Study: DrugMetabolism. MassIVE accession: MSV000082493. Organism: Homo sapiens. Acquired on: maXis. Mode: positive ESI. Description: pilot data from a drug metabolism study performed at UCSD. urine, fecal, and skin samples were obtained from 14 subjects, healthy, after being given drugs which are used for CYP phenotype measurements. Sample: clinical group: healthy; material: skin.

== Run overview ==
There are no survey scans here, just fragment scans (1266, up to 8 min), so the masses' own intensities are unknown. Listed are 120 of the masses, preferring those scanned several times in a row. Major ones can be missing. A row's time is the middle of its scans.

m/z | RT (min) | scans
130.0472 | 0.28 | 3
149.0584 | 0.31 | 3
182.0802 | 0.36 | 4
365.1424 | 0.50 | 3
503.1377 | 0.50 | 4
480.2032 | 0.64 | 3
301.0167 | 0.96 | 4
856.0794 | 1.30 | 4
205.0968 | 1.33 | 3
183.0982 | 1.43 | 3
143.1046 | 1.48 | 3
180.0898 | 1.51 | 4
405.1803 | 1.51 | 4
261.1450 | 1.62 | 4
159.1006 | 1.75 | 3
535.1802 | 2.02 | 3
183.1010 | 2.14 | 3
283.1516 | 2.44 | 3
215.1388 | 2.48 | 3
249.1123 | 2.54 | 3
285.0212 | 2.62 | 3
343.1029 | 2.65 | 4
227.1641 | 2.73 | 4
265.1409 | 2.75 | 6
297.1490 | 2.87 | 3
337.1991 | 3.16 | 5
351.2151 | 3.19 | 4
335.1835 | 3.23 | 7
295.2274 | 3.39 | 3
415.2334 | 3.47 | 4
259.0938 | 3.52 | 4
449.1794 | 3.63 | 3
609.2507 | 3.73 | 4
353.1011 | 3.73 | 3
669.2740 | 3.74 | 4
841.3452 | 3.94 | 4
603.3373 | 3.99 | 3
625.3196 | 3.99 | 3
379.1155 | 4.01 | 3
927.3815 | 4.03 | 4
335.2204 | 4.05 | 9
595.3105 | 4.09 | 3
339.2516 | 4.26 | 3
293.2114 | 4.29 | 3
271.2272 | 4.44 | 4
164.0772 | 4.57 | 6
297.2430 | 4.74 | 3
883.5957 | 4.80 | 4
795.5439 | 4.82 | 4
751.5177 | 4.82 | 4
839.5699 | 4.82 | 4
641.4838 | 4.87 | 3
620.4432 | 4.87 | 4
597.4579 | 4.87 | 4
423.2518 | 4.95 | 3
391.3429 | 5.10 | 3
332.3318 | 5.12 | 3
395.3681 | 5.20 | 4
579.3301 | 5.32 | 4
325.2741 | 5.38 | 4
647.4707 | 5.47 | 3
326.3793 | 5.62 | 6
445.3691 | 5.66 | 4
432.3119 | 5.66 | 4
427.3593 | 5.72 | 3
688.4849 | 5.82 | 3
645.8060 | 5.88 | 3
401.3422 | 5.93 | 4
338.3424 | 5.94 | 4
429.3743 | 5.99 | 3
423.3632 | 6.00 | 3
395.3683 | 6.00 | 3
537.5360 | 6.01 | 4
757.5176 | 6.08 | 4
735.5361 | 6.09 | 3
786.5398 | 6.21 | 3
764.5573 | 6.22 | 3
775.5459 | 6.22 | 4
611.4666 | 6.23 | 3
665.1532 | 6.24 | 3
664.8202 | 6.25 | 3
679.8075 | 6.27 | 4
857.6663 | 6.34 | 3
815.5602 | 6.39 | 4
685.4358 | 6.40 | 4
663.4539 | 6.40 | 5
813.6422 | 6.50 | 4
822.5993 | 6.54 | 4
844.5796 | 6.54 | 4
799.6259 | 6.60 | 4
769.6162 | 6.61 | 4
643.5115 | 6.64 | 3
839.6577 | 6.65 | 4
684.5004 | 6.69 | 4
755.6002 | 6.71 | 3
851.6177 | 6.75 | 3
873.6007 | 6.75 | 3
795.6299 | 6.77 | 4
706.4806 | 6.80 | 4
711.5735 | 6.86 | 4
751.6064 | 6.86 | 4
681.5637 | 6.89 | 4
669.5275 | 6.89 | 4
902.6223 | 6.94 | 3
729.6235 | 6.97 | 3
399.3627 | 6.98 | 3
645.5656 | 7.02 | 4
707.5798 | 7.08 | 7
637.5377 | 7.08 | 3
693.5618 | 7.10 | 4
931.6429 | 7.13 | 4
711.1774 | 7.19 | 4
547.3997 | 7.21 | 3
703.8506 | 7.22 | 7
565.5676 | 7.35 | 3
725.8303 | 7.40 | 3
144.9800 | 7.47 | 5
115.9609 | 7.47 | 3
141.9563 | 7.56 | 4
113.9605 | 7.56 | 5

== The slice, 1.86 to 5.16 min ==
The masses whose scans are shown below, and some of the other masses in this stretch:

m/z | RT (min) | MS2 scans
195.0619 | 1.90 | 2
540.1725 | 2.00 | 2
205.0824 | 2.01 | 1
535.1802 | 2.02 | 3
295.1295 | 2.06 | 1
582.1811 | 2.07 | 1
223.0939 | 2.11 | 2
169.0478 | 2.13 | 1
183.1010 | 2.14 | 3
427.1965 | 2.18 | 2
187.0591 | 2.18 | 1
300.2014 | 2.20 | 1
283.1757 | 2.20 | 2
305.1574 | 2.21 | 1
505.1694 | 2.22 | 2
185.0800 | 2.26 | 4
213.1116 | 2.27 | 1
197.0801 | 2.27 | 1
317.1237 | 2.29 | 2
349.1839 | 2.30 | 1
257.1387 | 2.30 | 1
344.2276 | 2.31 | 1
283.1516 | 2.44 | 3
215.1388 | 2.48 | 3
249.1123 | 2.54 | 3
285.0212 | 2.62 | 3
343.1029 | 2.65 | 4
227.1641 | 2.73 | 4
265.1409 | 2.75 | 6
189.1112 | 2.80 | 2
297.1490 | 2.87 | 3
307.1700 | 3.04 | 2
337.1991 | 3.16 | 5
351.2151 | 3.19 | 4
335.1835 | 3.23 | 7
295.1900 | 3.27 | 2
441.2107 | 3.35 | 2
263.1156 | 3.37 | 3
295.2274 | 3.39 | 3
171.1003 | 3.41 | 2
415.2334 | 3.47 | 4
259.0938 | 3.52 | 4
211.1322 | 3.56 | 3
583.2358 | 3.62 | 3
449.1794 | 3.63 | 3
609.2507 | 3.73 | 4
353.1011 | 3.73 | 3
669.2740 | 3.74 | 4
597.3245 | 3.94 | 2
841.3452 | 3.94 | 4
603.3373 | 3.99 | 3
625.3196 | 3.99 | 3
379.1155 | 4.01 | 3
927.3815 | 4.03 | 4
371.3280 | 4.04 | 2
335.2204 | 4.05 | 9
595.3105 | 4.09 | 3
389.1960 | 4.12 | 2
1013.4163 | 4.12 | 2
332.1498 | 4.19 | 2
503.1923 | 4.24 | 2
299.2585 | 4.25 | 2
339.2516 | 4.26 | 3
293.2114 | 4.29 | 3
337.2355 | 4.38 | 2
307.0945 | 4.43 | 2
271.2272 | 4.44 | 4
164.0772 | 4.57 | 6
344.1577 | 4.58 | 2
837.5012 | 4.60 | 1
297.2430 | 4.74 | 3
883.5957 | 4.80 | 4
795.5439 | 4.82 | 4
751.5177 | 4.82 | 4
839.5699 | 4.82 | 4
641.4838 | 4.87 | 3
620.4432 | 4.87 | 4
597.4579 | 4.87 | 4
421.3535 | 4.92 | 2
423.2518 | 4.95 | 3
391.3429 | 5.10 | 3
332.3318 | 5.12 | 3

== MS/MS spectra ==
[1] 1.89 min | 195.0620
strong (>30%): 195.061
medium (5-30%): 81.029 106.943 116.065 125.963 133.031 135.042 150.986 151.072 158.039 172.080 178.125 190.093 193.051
Ion formula probably C8H12NaO4+. A better scan would help confirm this.

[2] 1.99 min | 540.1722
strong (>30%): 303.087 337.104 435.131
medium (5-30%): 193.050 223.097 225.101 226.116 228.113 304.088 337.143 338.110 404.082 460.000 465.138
Ion formula probably C24H30NO13+. Estimated probability 0.57.
Annotated peaks:
- 465.138 C22H25O11+
- 435.131 C21H23O10+
- 404.082 C15H18NO12+
- 337.143 C21H21O4+
- 303.087 C16H15O6+
- 223.097 C12H15O4+
- 193.050 C10H9O4+

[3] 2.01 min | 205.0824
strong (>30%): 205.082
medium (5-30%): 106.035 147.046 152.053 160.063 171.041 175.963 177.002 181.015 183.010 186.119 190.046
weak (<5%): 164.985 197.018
Ion formula probably C10H14NaO3+. A better scan would help confirm this.

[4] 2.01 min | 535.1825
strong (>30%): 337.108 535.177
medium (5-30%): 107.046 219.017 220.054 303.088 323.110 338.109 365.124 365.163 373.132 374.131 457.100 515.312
Ion formula probably C25H26F3N4O6+. A better scan would help confirm this. Estimated probability 0.78.
Annotated peaks:
- 535.177 C25H26F3N4O6+ (precursor)
- 457.100 C23H16F3N2O5+
- 107.046 C2H7N2O3+

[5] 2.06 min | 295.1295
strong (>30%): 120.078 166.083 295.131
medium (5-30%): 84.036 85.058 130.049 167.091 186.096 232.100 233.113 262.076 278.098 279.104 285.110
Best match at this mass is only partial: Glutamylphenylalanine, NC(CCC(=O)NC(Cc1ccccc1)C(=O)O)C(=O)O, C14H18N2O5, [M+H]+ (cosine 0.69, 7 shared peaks). Ranked ion formulas (unconfirmed): C14H19N2O5+, score 0.63. If right, neutral C14H18N2O5, [M+H]+. Assuming C14H19N2O5+: assigned ions: 278.098 C14H16NO5+, 167.091 C6H15O5+, 130.049 C5H8NO3+.

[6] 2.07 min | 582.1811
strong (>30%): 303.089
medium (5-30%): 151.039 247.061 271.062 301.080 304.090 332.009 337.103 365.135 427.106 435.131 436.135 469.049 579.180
Ion formula probably C26H32NO14+. Estimated probability 0.86.
Annotated peaks:
- 427.106 C15H23O14+
- 365.135 C22H21O5+
- 337.103 C20H17O5+
- 332.009 C7H10NO14+
- 303.089 C9H19O11+
- 247.061 C13H11O5+
- 151.039 C8H7O3+

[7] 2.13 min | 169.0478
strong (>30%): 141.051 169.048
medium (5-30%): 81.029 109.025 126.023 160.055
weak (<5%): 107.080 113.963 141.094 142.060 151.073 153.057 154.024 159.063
The ion is C8H9O4+. A better scan would help confirm this.

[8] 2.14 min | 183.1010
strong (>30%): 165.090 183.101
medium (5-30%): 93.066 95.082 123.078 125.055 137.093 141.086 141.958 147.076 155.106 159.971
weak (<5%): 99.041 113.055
Ion formula probably C10H15O3+.

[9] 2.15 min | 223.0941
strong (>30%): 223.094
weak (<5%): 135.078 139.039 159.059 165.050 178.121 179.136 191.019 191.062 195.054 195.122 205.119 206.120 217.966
Ion formula probably C10H16NaO4+. A better scan would help confirm this.

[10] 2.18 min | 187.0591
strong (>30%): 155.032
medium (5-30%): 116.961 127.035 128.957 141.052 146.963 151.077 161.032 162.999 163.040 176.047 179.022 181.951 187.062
Ion C8H11O5+, likely [M+H]+ of C8H10O5; structure open. A better scan would help confirm this. Estimated probability 0.92.
Ranked candidates for C8H10O5 [M+H]+:
- 5,6-dimethoxybenzene-1,2,4-triol, COc1c(O)cc(O)c(O)c1OC, p=0.07
- 3,6-dimethoxybenzene-1,2,4-triol, COc1cc(O)c(OC)c(O)c1O (in silico), p=0.07
- 2,4-dimethoxybenzene-1,3,5-triol, COc1c(O)cc(O)c(OC)c1O, p=0.04
- 4R-Talactone B, COC(=O)CC1=C(O)C(=O)OC1C, p=0.04
- none of these, p=0.78
Annotated peaks:
- 155.032 C7H7O4+

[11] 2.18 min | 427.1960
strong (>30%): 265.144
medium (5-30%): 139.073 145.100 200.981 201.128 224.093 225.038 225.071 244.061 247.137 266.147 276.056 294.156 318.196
Ion C21H31O9+, likely [M+H]+ of C21H30O9; structure open. A better scan would help confirm this. Estimated probability 0.89.
Annotated peaks:
- 265.144 C15H21O4+
- 225.038 C10H9O6+
- 201.128 C14H17O+
- 145.100 C11H13+
- 139.073 C8H11O2+

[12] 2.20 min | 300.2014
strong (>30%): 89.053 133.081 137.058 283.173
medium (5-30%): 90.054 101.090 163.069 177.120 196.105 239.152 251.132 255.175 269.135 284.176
Ion formula probably C12H30NO7+. This ion alone may not settle the call.

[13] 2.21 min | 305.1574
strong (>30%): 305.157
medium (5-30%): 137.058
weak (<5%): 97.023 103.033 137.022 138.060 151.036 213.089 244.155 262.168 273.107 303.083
Tentatively Hexaethylene glycol, OCCOCCOCCOCCOCCOCCO (C12H26O7, [M+Na]+). This ion alone may not settle the call. Estimated probability 0.54.

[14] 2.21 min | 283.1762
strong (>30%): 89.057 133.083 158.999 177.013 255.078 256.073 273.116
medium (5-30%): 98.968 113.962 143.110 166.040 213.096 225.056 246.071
Comes out with scan 13, and together they fit one molecule, C12H26O7, as [M+Na]+ there and [M+H]+ here. The ion is then C12H27O7+.

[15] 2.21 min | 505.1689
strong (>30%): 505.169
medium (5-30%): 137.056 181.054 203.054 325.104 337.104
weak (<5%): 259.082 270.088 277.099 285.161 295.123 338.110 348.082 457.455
Ion C23H30NaO11+, likely [M+Na]+ of C23H30O11; structure open. A better scan would help confirm this. Estimated probability 0.74.
Ranked candidates for C23H30O11 [M+Na]+:
- Hovetrichoside A, COc1cc(C(CO)C(OC2OC(CO)C(O)C(O)C2O)c2ccc(O)c(OC)c2)ccc1O, p=0.10
- none of these, p=0.90
Annotated peaks:
- 505.169 C23H30NaO11+ (precursor)
- 325.104 C17H18NaO5+
- 259.082 C11H15O7+
- 137.056 C6H10NaO2+

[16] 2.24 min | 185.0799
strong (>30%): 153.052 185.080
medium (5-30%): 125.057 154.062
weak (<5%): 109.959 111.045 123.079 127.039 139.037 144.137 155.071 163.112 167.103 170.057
The ion is C9H13O4+. A better scan would help confirm this.

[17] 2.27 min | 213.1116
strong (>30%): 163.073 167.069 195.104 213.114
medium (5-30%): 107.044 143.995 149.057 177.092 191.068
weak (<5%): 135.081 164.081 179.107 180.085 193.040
Tentatively 4-(3-hydroxypropyl)-2,6-dimethoxyphenol, COc1cc(CCCO)cc(OC)c1O (C11H16O4, [M+H]+). Estimated probability 0.56.
Ranked candidates for C11H16O4 [M+H]+:
- 4-(3-hydroxypropyl)-2,6-dimethoxyphenol, COc1cc(CCCO)cc(OC)c1O, p=0.56
- none of these, p=0.44
Annotated peaks:
- 177.092 C11H13O2+
- 167.069 C9H11O3+
- 163.073 C10H11O2+

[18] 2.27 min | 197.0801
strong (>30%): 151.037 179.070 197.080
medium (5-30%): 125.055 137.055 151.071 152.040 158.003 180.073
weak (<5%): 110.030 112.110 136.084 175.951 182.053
Ion C10H13O4+, likely [M+H]+ of C10H12O4; structure open. A better scan would help confirm this. Estimated probability 0.89.
Ranked candidates for C10H12O4 [M+H]+:
- beta-Hydroxypropiovanillone, COc1cc(C(=O)CCO)ccc1O, p=0.28
- Ethyl vanillate, CCOC(=O)c1ccc(O)c(OC)c1, p=0.04
- 2,4'-dihydroxy-3'-methoxypropiophenone, COc1cc(C(=O)C(C)O)ccc1O, p=0.03
- none of these, p=0.65
Annotated peaks:
- 197.080 C10H13O4+ (precursor)
- 179.070 C10H11O3+
- 151.037 C8H7O3+

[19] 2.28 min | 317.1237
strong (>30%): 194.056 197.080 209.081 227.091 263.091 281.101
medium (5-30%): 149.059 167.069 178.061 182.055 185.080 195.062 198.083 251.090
Ion C14H21O8+, likely [M+H]+ of C14H20O8; structure open. Estimated probability 0.87.
Annotated peaks:
- 281.101 C14H17O6+
- 263.091 C14H15O5+
- 251.090 C13H15O5+
- 227.091 C11H15O5+
- 209.081 C11H13O4+
- 197.080 C10H13O4+
- 185.080 C9H13O4+
- 167.069 C9H11O3+
- 149.059 C9H9O2+

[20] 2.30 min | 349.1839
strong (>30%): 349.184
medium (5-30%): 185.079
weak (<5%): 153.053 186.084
Tentatively heptaethylene glycol, OCCOCCOCCOCCOCCOCCOCCO (C14H30O8, [M+Na]+). Estimated probability 0.54. Class: Organooxygen compounds. This ion alone may not settle the call.

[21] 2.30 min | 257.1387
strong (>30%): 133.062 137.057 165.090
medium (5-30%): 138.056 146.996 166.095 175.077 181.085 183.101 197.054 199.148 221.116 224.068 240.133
Ion formula probably C13H21O5+. Much of the strong signal is not assigned to this ion.

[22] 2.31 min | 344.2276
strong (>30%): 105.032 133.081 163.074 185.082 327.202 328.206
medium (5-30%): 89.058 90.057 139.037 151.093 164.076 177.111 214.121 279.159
Comes out with scan 20, and together they fit one molecule, C14H30O8, as [M+Na]+ there and [M+NH4]+ here. Likely heptaethylene glycol, OCCOCCOCCOCCOCCOCCOCCO (C14H30O8, [M+NH4]+). Estimated probability 0.86. Class: Organooxygen compounds. A better scan would help confirm this.
Ranked candidates for C14H30O8 [M+NH4]+:
- heptaethylene glycol, OCCOCCOCCOCCOCCOCCOCCO, p=0.86
- none of these, p=0.14
Annotated peaks:
- 327.202 C14H31O8+
- 177.111 C8H17O4+ (piece *CCOCCOCCOCCO)
- 163.074 C10H11O2+
- 139.037 C7H7O3+
- 105.032 C7H5O+
- 89.058 C4H9O2+ (piece *CCOCCO)

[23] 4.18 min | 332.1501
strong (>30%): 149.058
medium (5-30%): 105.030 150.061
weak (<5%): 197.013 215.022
Best structure, with high confidence: Diethylene glycol dibenzoate, O=C(OCCOCCOC(=O)c1ccccc1)c1ccccc1 (C18H18O5, [M+NH4]+). Estimated probability 0.97.
Ranked candidates for C18H18O5 [M+NH4]+:
- Diethylene glycol dibenzoate, O=C(OCCOCCOC(=O)c1ccccc1)c1ccccc1, p=0.97
- none of these, p=0.03
Annotated peaks:
- 149.058 C9H9O2+ (piece *CCOC(=O)c1ccccc1)

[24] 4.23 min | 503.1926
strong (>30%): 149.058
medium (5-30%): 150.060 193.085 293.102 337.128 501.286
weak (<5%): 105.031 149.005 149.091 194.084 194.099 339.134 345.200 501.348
Ion C26H31O10+, likely [M+H]+ of C26H30O10; structure open. Estimated probability 0.96.
Ranked candidates for C26H30O10 [M+H]+:
- O=C(CCC(=O)OCCOCCOC(=O)c1ccccc1)OCCOCCOC(=O)c1ccccc1 (in silico), p=0.22
- none of these, p=0.78
Annotated peaks:
- 337.128 C17H21O7+
- 293.102 C15H17O6+
- 193.085 C11H13O3+
- 149.058 C9H9O2+
- 105.031 C7H5O+

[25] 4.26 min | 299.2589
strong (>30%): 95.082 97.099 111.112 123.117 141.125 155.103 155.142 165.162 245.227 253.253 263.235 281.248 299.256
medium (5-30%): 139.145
The ion is C18H35O3+. Estimated probability 1.00.
Annotated peaks:
- 299.256 C18H35O3+ (precursor)
- 281.248 C18H33O2+
- 263.235 C18H31O+
- 253.253 C17H33O+
- 245.227 C18H29+
- 165.162 C12H21+
- 155.142 C10H19O+
- 141.125 C9H17O+
- 123.117 C9H15+
- 97.099 C7H13+

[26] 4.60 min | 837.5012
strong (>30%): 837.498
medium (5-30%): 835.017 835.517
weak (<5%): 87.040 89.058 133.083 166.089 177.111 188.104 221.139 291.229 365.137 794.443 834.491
Low-mass fragments fit 89.058 C4H9O2+.

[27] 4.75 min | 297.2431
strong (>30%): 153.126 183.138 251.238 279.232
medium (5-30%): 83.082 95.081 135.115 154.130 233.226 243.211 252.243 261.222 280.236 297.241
Ion C18H33O3+, likely [M+H]+ of C18H32O3; structure open. Estimated probability 0.85.
Annotated peaks:
- 297.241 C18H33O3+ (precursor)
- 279.232 C18H31O2+
- 261.222 C18H29O+
- 251.238 C17H31O+
- 243.211 C18H27+
- 233.226 C17H29+
- 183.138 C11H19O2+
- 153.126 C10H17O+
- 135.115 C10H15+

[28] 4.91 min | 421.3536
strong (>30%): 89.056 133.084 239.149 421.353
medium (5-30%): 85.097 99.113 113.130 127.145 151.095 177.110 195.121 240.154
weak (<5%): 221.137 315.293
Ion C23H49O6+, likely [M+H]+ of C23H48O6; structure open. Estimated probability 0.97. Class: Organooxygen compounds.
Ranked candidates for C23H48O6 [M+H]+:
- 2-[2-[2-[2-(2-tridecoxyethoxy)ethoxy]ethoxy]ethoxy]ethanol, CCCCCCCCCCCCCOCCOCCOCCOCCOCCO, p=0.46
- CC(C)CC(C)CC(C)CC(C)COCCOCCOCCOCCOCCO, p=0.04
- CC(C)CC(C)CCCC(C)CCOCCOCCOCCOCCOCCO, p=0.03
- none of these, p=0.47
Annotated peaks:
- 421.353 C23H49O6+ (precursor)
- 239.149 C10H23O6+
- 195.121 C8H19O5+
- 151.095 C6H15O4+

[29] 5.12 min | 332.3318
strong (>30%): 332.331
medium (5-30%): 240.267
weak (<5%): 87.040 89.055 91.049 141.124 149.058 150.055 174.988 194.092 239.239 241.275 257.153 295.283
[M]+ of C23H42N: Benzyl-dimethyl-tetradecylammonium, CCCCCCCCCCCCCC[N+](C)(C)Cc1ccccc1, or an isomer much like it. Estimated probability 1.00.
Ranked candidates:
- Benzyl-dimethyl-tetradecylammonium, CCCCCCCCCCCCCC[N+](C)(C)Cc1ccccc1 as [M]+, p=0.39
- N-benzylhexadecan-1-amine, CCCCCCCCCCCCCCCCNCc1ccccc1 as [M+H]+, p=0.05
- Piptamine(antibiotic), CCCCCCCCCCCCCCCN(C)Cc1ccccc1 as [M+H]+, p=0.04
- none of these, p=0.52
Annotated peaks:
- 332.331 C23H42N+ (precursor)
- 240.267 C16H34N+

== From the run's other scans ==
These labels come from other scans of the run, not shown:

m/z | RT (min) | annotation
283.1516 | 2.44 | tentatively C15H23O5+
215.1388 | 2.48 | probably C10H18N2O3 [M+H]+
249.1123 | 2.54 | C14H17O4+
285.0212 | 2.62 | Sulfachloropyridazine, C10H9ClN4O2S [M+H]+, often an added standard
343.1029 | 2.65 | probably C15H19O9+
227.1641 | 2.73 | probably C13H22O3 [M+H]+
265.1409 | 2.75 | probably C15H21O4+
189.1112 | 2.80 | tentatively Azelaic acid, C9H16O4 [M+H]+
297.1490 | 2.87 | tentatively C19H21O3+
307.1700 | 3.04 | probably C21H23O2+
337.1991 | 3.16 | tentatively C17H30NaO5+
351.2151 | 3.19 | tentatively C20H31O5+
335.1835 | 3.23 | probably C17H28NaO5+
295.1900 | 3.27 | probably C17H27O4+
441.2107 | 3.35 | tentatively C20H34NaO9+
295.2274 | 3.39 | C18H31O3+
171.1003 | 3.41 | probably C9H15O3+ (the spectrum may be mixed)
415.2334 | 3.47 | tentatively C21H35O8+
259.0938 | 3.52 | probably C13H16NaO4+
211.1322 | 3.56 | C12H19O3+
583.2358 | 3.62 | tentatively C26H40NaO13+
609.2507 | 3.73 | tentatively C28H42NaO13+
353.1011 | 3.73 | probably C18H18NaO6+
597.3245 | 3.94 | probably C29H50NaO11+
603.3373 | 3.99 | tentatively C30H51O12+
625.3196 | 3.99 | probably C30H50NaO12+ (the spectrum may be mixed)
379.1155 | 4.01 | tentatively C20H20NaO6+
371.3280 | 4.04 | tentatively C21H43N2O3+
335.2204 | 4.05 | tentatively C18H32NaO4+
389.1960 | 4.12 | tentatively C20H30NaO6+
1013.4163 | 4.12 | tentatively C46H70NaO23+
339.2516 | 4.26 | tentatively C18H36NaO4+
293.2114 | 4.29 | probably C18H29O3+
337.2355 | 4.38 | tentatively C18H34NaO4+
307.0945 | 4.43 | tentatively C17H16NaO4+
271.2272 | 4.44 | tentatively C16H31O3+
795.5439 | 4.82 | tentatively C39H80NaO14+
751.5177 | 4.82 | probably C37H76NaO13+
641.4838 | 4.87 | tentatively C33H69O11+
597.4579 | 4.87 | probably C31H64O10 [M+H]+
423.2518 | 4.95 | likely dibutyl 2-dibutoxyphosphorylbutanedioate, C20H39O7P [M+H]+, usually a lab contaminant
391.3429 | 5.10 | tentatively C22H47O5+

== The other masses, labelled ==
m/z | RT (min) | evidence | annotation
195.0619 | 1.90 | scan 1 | tentatively C8H12NaO4+
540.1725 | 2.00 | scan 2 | tentatively C24H30NO13+
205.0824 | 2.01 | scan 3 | tentatively C10H14NaO3+
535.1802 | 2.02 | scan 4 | tentatively C25H26F3N4O6+
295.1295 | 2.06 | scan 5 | unknown
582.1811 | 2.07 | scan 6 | tentatively C26H32NO14+
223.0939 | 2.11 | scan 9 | tentatively C10H16NaO4+
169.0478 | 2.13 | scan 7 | probably C8H9O4+
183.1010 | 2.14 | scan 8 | tentatively C10H15O3+
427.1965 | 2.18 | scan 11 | probably C21H30O9 [M+H]+
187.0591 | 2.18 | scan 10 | probably C8H10O5 [M+H]+
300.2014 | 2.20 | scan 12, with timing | probably [M+NH4]+ of the molecule that gives 305.1574 (tentatively Hexaethylene glycol), usually a lab contaminant
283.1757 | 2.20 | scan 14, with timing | probably [M+H]+ of the molecule that gives 305.1574 (tentatively Hexaethylene glycol), usually a lab contaminant
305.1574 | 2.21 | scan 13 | tentatively Hexaethylene glycol, C12H26O7 [M+Na]+, usually a lab contaminant
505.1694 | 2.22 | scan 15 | probably C23H30O11 [M+Na]+
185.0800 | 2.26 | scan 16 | probably C9H13O4+
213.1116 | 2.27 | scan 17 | tentatively 4-(3-hydroxypropyl)-2,6-dimethoxyphenol, C11H16O4 [M+H]+
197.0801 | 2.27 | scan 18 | probably C10H12O4 [M+H]+
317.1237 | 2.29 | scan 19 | probably C14H20O8 [M+H]+
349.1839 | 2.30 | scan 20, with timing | probably [M+Na]+ of the molecule that gives 344.2276 (likely heptaethylene glycol), usually a lab contaminant
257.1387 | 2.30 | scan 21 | tentatively C13H21O5+ (the spectrum may be mixed)
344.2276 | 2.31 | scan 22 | likely heptaethylene glycol, C14H30O8 [M+NH4]+, usually a lab contaminant
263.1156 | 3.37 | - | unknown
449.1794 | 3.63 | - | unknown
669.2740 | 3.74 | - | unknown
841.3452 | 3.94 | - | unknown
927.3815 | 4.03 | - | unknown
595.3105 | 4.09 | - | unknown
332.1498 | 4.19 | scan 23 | Diethylene glycol dibenzoate, C18H18O5 [M+NH4]+, usually a lab contaminant
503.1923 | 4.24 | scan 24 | probably C26H30O10 [M+H]+
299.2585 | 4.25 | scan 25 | C18H35O3+
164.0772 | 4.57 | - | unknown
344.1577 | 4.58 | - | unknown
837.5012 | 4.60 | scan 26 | unknown
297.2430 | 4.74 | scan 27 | probably C18H32O3 [M+H]+
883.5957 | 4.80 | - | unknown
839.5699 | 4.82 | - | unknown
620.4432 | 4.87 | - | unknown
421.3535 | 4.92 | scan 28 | probably C23H48O6 [M+H]+
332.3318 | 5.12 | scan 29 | Benzyl-dimethyl-tetradecylammonium or an isomer, C23H42N [M]+, usually a lab contaminant

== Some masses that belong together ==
- At 2.21 min, 3 masses probably come from one molecule, tentatively Hexaethylene glycol (C12H26O7), usually a lab contaminant: 305.1574 [M+Na]+, 283.1757 [M+H]+ and 300.2014 [M+NH4]+.
- At 2.31 min, 2 masses probably come from one molecule, likely heptaethylene glycol (C14H30O8), usually a lab contaminant: 344.2276 [M+NH4]+ and 349.1839 [M+Na]+.